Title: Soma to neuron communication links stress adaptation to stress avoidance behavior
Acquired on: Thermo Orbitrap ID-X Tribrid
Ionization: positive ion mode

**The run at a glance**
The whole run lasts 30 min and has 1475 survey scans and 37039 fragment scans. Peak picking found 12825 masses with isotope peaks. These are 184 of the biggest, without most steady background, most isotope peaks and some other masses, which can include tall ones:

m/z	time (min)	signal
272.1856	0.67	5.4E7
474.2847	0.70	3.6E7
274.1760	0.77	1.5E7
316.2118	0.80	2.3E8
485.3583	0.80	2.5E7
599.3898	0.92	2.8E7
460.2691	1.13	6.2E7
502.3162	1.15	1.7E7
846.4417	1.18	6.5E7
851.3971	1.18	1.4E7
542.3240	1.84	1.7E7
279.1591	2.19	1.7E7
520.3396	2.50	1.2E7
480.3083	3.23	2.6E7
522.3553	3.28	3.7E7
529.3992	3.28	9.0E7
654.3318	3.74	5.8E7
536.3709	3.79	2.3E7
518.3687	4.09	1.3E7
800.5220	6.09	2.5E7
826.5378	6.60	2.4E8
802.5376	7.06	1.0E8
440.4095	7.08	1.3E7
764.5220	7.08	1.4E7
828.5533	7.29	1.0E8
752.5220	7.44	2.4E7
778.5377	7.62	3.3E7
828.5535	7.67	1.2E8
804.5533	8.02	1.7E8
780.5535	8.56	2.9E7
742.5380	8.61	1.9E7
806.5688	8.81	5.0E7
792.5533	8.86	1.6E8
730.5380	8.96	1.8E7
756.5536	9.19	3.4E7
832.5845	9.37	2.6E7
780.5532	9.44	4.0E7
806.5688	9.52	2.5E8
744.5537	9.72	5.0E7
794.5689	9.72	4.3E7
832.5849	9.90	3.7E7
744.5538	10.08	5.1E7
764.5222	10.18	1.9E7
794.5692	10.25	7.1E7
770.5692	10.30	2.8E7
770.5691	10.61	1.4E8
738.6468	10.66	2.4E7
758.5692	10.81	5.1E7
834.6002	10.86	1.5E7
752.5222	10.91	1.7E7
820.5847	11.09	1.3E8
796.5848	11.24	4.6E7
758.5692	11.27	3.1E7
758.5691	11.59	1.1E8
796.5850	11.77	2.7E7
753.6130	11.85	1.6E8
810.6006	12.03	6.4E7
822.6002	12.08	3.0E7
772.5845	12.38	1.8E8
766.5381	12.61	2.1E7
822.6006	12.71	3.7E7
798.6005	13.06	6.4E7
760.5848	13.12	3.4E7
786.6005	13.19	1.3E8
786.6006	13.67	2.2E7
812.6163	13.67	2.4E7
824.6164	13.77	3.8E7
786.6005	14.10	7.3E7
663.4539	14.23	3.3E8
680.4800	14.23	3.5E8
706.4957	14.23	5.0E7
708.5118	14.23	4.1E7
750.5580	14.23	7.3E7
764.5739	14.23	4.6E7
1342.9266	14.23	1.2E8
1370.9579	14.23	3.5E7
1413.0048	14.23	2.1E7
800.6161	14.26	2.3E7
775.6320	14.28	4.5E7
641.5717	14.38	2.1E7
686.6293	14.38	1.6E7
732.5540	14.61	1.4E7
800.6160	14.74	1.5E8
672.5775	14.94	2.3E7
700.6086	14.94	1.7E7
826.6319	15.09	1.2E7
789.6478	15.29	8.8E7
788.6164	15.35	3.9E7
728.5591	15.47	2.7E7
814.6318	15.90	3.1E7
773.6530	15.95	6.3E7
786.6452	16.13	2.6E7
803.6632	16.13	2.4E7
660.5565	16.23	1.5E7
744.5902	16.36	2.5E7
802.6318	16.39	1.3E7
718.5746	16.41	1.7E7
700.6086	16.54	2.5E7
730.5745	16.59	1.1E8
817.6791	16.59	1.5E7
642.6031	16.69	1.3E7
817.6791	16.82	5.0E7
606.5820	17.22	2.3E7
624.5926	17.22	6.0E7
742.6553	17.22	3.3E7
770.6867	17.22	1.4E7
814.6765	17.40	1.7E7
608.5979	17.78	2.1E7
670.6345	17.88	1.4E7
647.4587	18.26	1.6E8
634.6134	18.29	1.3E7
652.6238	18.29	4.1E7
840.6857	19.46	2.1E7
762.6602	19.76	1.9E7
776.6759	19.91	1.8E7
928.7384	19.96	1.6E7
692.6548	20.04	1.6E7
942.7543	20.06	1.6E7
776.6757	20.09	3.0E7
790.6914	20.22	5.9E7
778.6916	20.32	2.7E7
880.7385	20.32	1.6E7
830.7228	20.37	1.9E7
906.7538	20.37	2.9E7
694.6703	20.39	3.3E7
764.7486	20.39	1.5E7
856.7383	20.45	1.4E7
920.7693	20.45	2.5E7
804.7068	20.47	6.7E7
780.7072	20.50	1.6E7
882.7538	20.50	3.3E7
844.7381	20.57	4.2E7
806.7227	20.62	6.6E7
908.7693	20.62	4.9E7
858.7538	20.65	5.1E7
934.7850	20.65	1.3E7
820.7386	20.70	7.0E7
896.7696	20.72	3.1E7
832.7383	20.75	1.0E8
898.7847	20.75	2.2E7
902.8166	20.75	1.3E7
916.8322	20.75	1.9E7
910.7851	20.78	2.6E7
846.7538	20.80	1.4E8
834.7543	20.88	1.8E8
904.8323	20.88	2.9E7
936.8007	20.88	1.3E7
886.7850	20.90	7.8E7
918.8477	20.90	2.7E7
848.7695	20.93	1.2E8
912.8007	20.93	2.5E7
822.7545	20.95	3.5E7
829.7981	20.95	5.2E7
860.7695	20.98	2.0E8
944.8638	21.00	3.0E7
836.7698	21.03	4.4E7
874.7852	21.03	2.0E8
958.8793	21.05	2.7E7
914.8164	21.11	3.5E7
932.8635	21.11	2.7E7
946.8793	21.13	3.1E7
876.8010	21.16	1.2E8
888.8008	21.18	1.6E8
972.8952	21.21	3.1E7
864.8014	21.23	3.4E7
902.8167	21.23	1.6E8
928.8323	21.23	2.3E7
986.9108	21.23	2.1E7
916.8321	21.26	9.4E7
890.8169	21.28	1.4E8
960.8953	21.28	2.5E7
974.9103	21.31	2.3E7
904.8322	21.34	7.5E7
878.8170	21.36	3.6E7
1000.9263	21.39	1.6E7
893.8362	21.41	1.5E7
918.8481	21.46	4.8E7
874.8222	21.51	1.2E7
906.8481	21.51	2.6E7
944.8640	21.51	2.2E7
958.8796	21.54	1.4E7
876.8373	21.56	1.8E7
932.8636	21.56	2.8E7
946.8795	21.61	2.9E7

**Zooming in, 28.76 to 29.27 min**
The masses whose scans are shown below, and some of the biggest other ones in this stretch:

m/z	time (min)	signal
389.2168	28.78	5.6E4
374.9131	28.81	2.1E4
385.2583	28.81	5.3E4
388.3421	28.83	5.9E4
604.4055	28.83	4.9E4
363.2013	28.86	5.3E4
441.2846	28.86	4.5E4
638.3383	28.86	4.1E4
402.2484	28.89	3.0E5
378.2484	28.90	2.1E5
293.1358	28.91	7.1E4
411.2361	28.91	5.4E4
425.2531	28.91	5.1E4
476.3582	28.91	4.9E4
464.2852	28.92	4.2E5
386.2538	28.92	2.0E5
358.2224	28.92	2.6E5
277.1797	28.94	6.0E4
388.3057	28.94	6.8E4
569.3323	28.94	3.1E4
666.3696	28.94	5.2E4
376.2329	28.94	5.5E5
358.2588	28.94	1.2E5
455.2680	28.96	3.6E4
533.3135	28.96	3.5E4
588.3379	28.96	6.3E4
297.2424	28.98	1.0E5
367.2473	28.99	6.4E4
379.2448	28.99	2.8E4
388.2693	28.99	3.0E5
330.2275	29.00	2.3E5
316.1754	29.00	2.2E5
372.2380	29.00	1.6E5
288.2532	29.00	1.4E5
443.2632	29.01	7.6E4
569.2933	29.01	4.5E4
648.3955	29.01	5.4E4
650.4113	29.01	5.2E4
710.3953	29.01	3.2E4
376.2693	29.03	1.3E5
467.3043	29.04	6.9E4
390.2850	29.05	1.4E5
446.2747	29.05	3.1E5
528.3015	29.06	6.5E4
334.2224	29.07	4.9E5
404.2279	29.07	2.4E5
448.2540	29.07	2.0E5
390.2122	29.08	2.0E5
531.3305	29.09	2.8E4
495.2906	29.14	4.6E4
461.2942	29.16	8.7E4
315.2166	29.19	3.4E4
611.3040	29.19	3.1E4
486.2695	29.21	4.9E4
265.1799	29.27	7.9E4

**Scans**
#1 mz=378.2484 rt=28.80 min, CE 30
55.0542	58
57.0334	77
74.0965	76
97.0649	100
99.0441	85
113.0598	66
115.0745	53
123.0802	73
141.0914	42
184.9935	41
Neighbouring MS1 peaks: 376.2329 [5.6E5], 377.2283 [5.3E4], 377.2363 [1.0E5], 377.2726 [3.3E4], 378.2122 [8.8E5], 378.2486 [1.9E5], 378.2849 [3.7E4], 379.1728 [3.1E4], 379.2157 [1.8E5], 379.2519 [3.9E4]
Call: Tentative composition C18H36NO7+. The spectrum may be mixed.
Peak assignments:
  141.0914 C8H13O2+
  123.0802 C8H11O+
  115.0745 C6H11O2+
  113.0598 C6H9O2+
  99.0441 C5H7O2+
  97.0649 C6H9O+
  57.0334 C3H5O+
  55.0542 C4H7+

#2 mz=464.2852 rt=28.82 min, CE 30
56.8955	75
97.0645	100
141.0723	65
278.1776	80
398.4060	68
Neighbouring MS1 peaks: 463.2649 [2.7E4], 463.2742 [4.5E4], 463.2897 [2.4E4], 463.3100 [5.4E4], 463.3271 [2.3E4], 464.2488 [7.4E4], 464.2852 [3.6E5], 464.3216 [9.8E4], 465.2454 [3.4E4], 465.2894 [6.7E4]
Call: Tentative composition C22H42NO9+. A better scan would help confirm this. Much of the strong signal is not assigned to this ion.

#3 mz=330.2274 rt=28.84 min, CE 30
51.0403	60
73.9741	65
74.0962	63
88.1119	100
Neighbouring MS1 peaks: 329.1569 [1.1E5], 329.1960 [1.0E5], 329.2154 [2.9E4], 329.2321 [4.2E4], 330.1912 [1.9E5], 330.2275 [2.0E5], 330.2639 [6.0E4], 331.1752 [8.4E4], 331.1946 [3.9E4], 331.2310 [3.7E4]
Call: Composition C17H32NO5+; not identified further.
Possible structures for C17H28O5 [M+NH4]+ (probability):
  Arteether, CCOC1OC2OC3(C)CCC4C(C)CCC(C1C)C24OO3: 26%
  not listed: 74%
Peak assignments:
  88.1119 C5H14N+
  74.0962 C4H12N+

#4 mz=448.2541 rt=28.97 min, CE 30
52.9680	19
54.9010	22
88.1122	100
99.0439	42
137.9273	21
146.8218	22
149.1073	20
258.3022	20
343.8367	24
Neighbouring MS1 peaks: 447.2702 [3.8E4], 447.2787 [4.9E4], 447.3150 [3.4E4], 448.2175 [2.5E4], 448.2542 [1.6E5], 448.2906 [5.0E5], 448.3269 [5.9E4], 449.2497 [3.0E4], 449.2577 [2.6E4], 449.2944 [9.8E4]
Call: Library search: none. No formula scored well. Fragments with one fitting formula: 149.1073 C9H13N2+, 99.0439 C5H7O2+, 88.1122 C5H14N+. The spectrum may be mixed.

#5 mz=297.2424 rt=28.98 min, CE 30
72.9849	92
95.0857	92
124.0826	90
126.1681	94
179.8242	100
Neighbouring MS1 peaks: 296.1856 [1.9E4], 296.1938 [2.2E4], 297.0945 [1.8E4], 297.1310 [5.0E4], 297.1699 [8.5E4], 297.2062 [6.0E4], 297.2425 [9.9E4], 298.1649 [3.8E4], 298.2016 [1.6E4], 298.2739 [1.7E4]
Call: Composition C18H33O3+; not identified further. A better scan would help confirm this. Much of the strong signal is not assigned to this ion. The spectrum may be mixed.

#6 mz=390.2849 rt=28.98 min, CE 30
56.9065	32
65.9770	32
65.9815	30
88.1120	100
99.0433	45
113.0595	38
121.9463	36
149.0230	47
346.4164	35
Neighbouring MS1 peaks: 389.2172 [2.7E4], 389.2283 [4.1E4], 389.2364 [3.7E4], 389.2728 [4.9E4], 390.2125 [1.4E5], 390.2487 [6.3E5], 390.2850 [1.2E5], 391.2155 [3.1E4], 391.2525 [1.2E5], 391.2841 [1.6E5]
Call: Tentative composition C20H40NO6+. A better scan would help confirm this. The spectrum may be mixed.
Peak assignments:
  149.0230 C8H5O3+
  113.0595 C6H9O2+
  99.0433 C5H7O2+
  88.1120 C5H14N+

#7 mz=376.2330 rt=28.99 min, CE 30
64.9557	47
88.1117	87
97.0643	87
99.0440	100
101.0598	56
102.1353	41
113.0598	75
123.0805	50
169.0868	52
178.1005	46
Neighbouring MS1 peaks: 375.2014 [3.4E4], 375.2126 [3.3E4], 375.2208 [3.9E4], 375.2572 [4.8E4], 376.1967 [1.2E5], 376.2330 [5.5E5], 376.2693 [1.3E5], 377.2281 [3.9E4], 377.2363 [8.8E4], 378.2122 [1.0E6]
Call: Tentative composition C18H34NO7+. A better scan would help confirm this.
Peak assignments:
  123.0805 C8H11O+
  113.0598 C6H9O2+
  101.0598 C5H9O2+
  99.0440 C5H7O2+
  97.0643 C6H9O+
  88.1117 C5H14N+

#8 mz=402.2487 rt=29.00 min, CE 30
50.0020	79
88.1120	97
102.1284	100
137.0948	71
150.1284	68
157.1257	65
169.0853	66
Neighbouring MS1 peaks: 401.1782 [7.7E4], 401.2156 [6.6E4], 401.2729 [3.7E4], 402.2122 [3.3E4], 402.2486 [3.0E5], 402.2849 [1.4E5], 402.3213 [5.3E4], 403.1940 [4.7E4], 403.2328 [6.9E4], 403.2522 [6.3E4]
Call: Tentative composition C20H36NO7+. A better scan would help confirm this.
Peak assignments:
  169.0853 C9H13O3+
  150.1284 C10H16N+
  102.1284 C6H16N+
  88.1120 C5H14N+
  50.0020 C3N+

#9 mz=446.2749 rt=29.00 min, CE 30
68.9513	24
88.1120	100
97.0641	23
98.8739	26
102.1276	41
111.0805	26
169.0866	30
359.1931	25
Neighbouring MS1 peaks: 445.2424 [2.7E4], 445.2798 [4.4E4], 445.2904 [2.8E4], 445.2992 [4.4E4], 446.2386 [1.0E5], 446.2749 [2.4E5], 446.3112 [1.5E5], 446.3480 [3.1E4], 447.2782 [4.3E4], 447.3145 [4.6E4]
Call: Tentative composition C22H40NO8+. A better scan would help confirm this. The spectrum may be mixed.
Peak assignments:
  359.1931 C17H29NO7+•
  169.0866 C9H13O3+
  111.0805 C7H11O+
  102.1276 C6H16N+
  97.0641 C6H9O+
  88.1120 C5H14N+

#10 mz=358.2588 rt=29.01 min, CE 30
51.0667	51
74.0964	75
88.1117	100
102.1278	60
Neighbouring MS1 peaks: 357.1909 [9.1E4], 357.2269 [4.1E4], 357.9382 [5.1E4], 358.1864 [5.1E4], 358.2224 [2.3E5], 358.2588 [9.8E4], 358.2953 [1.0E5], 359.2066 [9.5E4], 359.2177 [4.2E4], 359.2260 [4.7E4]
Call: Composition C19H36NO5+; not identified further.
Peak assignments:
  102.1278 C6H16N+
  88.1117 C5H14N+
  74.0964 C4H12N+

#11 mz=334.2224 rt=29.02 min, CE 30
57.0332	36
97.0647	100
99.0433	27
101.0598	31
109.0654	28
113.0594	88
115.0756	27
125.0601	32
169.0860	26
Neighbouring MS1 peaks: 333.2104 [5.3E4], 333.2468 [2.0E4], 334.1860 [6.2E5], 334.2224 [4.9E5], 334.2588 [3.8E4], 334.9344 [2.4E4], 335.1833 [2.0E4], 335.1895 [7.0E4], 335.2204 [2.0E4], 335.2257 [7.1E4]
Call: Tentative composition C16H32NO6+. The spectrum may be mixed.
Peak assignments:
  169.0860 C9H13O3+
  125.0601 C7H9O2+
  115.0756 C6H11O2+
  113.0594 C6H9O2+
  109.0654 C7H9O+
  101.0598 C5H9O2+
  99.0433 C5H7O2+
  97.0647 C6H9O+
  57.0332 C3H5O+

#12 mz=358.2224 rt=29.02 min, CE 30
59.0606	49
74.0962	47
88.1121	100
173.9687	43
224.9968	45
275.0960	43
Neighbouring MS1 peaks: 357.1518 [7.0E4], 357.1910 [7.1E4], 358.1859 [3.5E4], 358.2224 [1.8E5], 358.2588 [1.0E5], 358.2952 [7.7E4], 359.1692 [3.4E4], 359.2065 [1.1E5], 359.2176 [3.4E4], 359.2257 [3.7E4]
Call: Tentative composition C18H32NO6+. A better scan would help confirm this. Much of the strong signal is not assigned to this ion. The spectrum may be mixed.

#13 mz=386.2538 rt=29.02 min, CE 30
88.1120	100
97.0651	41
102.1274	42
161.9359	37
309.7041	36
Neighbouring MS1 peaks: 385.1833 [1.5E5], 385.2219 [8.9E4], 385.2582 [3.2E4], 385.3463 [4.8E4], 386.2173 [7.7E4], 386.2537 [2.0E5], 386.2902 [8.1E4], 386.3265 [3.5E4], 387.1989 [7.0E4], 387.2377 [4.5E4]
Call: Tentative composition C20H36NO6+. A better scan would help confirm this. The spectrum may be mixed.
Peak assignments:
  102.1274 C6H16N+
  97.0651 C6H9O+
  88.1120 C5H14N+

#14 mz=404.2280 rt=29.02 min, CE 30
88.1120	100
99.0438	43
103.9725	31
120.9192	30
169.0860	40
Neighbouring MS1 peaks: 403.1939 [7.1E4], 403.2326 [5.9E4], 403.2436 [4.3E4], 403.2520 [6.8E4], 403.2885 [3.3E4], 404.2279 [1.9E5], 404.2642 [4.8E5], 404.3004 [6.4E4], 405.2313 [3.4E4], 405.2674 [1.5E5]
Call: Tentative composition C19H34NO8+. A better scan would help confirm this. The spectrum may be mixed.
Peak assignments:
  169.0860 C9H13O3+
  99.0438 C5H7O2+
  88.1120 C5H14N+

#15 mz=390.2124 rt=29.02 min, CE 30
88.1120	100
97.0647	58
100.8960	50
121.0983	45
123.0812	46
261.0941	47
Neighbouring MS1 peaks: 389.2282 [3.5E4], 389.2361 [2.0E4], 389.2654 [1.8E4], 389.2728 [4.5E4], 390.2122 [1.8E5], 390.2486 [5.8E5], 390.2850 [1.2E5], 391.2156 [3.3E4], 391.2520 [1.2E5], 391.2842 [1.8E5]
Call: Tentative composition C18H32NO8+. A better scan would help confirm this. The spectrum may be mixed.
Peak assignments:
  123.0812 C8H11O+
  97.0647 C6H9O+
  88.1120 C5H14N+

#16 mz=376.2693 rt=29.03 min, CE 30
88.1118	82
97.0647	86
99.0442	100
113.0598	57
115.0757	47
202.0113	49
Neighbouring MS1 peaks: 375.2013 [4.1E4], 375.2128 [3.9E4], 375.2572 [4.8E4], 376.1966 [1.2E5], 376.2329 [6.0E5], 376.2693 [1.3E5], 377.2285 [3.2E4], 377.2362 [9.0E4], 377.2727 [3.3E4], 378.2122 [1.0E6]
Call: Tentative composition C19H38NO6+. The spectrum may be mixed.
Peak assignments:
  115.0757 C6H11O2+
  113.0598 C6H9O2+
  99.0442 C5H7O2+
  97.0647 C6H9O+
  88.1118 C5H14N+

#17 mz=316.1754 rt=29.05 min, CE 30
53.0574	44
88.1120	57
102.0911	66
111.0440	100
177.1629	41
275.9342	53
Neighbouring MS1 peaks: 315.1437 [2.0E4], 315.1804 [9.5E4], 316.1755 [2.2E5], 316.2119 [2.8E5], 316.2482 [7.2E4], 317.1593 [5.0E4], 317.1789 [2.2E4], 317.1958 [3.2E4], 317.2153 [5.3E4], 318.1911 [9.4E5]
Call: Tentative composition C15H26NO6+. The spectrum may be mixed.
Peak assignments:
  177.1629 C13H21+
  111.0440 C6H7O2+
  102.0911 C5H12NO+
  88.1120 C5H14N+

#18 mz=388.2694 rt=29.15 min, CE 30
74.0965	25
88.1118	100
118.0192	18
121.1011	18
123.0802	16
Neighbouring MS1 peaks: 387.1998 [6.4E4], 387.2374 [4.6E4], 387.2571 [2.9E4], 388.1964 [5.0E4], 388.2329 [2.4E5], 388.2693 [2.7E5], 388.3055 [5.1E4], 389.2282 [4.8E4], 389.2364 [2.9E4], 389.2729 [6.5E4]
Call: Tentative composition C20H38NO6+. A better scan would help confirm this. The spectrum may be mixed.
Peak assignments:
  123.0802 C8H11O+
  121.1011 C9H13+
  88.1118 C5H14N+
  74.0965 C4H12N+

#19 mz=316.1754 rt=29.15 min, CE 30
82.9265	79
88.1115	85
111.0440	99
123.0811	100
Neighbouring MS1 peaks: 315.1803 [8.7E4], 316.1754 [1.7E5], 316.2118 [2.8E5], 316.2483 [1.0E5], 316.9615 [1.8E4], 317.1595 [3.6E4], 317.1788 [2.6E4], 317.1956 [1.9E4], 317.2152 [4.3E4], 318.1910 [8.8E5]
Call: Tentative composition C15H26NO6+. The spectrum may be mixed.
Peak assignments:
  123.0811 C8H11O+
  111.0440 C6H7O2+
  88.1115 C5H14N+

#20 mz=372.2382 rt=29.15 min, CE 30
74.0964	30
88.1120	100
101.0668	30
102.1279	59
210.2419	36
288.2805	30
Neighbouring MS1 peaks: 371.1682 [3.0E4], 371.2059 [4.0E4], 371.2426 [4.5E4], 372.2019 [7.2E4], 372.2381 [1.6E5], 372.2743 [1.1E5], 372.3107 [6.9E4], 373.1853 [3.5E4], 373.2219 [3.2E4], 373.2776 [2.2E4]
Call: Tentative composition C19H34NO6+. A better scan would help confirm this. The spectrum may be mixed.
Peak assignments:
  102.1279 C6H16N+
  88.1120 C5H14N+
  74.0964 C4H12N+

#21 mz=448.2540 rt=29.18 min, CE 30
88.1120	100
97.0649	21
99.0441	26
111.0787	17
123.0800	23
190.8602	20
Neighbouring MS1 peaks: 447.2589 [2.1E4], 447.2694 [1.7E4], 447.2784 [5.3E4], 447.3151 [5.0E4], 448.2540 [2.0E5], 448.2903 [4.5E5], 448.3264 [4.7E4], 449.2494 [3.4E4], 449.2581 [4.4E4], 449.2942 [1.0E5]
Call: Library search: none. No formula scored well. Fragments with one fitting formula: 123.0800 C8H11O+, 99.0441 C5H7O2+, 97.0649 C6H9O+, 88.1120 C5H14N+. The spectrum may be mixed.

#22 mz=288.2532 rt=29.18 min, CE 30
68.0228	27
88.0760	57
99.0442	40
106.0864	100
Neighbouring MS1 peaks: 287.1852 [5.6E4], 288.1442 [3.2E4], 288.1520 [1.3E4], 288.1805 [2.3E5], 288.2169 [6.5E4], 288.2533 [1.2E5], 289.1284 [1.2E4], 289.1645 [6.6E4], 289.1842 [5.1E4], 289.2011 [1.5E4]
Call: [M+H]+ of C16H33NO3; a weak lead is Lauryl diethanolamide, CCCCCCCCCCCC(=O)N(CCO)CCO or something close to it. The spectrum may be mixed.
Possible structures for C16H33NO3 [M+H]+ (probability):
  Lauryl diethanolamide, CCCCCCCCCCCC(=O)N(CCO)CCO: 32%
  not listed: 68%
Peak assignments:
  106.0864 C4H12NO2+
  99.0442 C5H7O2+
  88.0760 C4H10NO+

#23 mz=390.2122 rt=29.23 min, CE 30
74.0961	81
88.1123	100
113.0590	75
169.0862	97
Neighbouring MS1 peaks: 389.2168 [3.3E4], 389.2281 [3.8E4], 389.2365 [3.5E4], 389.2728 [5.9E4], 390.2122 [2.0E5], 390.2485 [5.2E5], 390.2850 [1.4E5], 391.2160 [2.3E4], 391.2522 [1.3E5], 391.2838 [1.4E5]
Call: Tentative composition C18H32NO8+. The spectrum may be mixed.
Peak assignments:
  169.0862 C9H13O3+
  113.0590 C6H9O2+

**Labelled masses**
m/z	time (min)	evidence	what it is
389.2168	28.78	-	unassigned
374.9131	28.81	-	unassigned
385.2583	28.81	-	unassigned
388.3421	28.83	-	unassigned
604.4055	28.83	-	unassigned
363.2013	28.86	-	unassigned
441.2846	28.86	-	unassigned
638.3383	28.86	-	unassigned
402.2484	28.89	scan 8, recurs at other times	tentatively C20H36NO7+ (perhaps background, or a peak's tail)
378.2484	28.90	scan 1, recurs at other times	tentatively C18H36NO7+ (the spectrum may be mixed) (perhaps background, or a peak's tail)
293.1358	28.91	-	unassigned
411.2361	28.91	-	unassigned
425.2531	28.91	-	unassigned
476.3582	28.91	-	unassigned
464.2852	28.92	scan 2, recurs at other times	tentatively C22H42NO9+ (the spectrum may be mixed) (perhaps background, or a peak's tail)
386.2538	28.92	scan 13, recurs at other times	tentatively C20H36NO6+ (the spectrum may be mixed) (perhaps background, or a peak's tail)
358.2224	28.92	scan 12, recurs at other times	tentatively C18H32NO6+ (the spectrum may be mixed) (perhaps background, or a peak's tail)
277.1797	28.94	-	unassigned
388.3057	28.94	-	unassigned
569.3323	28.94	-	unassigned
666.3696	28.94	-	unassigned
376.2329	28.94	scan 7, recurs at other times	tentatively C18H34NO7+ (perhaps background, or a peak's tail)
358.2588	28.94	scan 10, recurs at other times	C19H36NO5+ (perhaps background, or a peak's tail)
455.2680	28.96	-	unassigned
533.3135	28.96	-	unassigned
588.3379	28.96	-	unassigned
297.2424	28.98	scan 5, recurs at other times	probably C18H33O3+ (the spectrum may be mixed) (perhaps background, or a peak's tail)
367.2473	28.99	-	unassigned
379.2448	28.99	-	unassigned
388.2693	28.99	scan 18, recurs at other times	tentatively C20H38NO6+ (the spectrum may be mixed) (perhaps background, or a peak's tail)
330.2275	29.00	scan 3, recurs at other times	C17H32NO5+ (perhaps background, or a peak's tail)
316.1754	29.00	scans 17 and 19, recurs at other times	tentatively C15H26NO6+ (the spectrum may be mixed) (perhaps background, or a peak's tail)
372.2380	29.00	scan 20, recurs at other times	tentatively C19H34NO6+ (the spectrum may be mixed) (perhaps background, or a peak's tail)
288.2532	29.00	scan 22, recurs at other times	tentatively Lauryl diethanolamide or an isomer, C16H33NO3 [M+H]+ (the spectrum may be mixed), usually a lab contaminant (perhaps background, or a peak's tail)
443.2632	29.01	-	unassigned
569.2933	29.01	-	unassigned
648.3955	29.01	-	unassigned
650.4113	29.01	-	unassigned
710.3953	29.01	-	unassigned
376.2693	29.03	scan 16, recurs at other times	tentatively C19H38NO6+ (the spectrum may be mixed) (perhaps background, or a peak's tail)
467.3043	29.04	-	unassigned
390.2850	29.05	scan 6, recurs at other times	tentatively C20H40NO6+ (the spectrum may be mixed) (perhaps background, or a peak's tail)
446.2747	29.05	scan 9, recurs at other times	tentatively C22H40NO8+ (the spectrum may be mixed) (perhaps background, or a peak's tail)
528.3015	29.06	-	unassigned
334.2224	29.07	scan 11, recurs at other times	tentatively C16H32NO6+ (the spectrum may be mixed) (perhaps background, or a peak's tail)
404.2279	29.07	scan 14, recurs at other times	tentatively C19H34NO8+ (the spectrum may be mixed) (perhaps background, or a peak's tail)
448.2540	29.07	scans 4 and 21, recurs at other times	unassigned (perhaps background, or a peak's tail)
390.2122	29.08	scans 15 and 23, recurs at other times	tentatively C18H32NO8+ (the spectrum may be mixed) (perhaps background, or a peak's tail)
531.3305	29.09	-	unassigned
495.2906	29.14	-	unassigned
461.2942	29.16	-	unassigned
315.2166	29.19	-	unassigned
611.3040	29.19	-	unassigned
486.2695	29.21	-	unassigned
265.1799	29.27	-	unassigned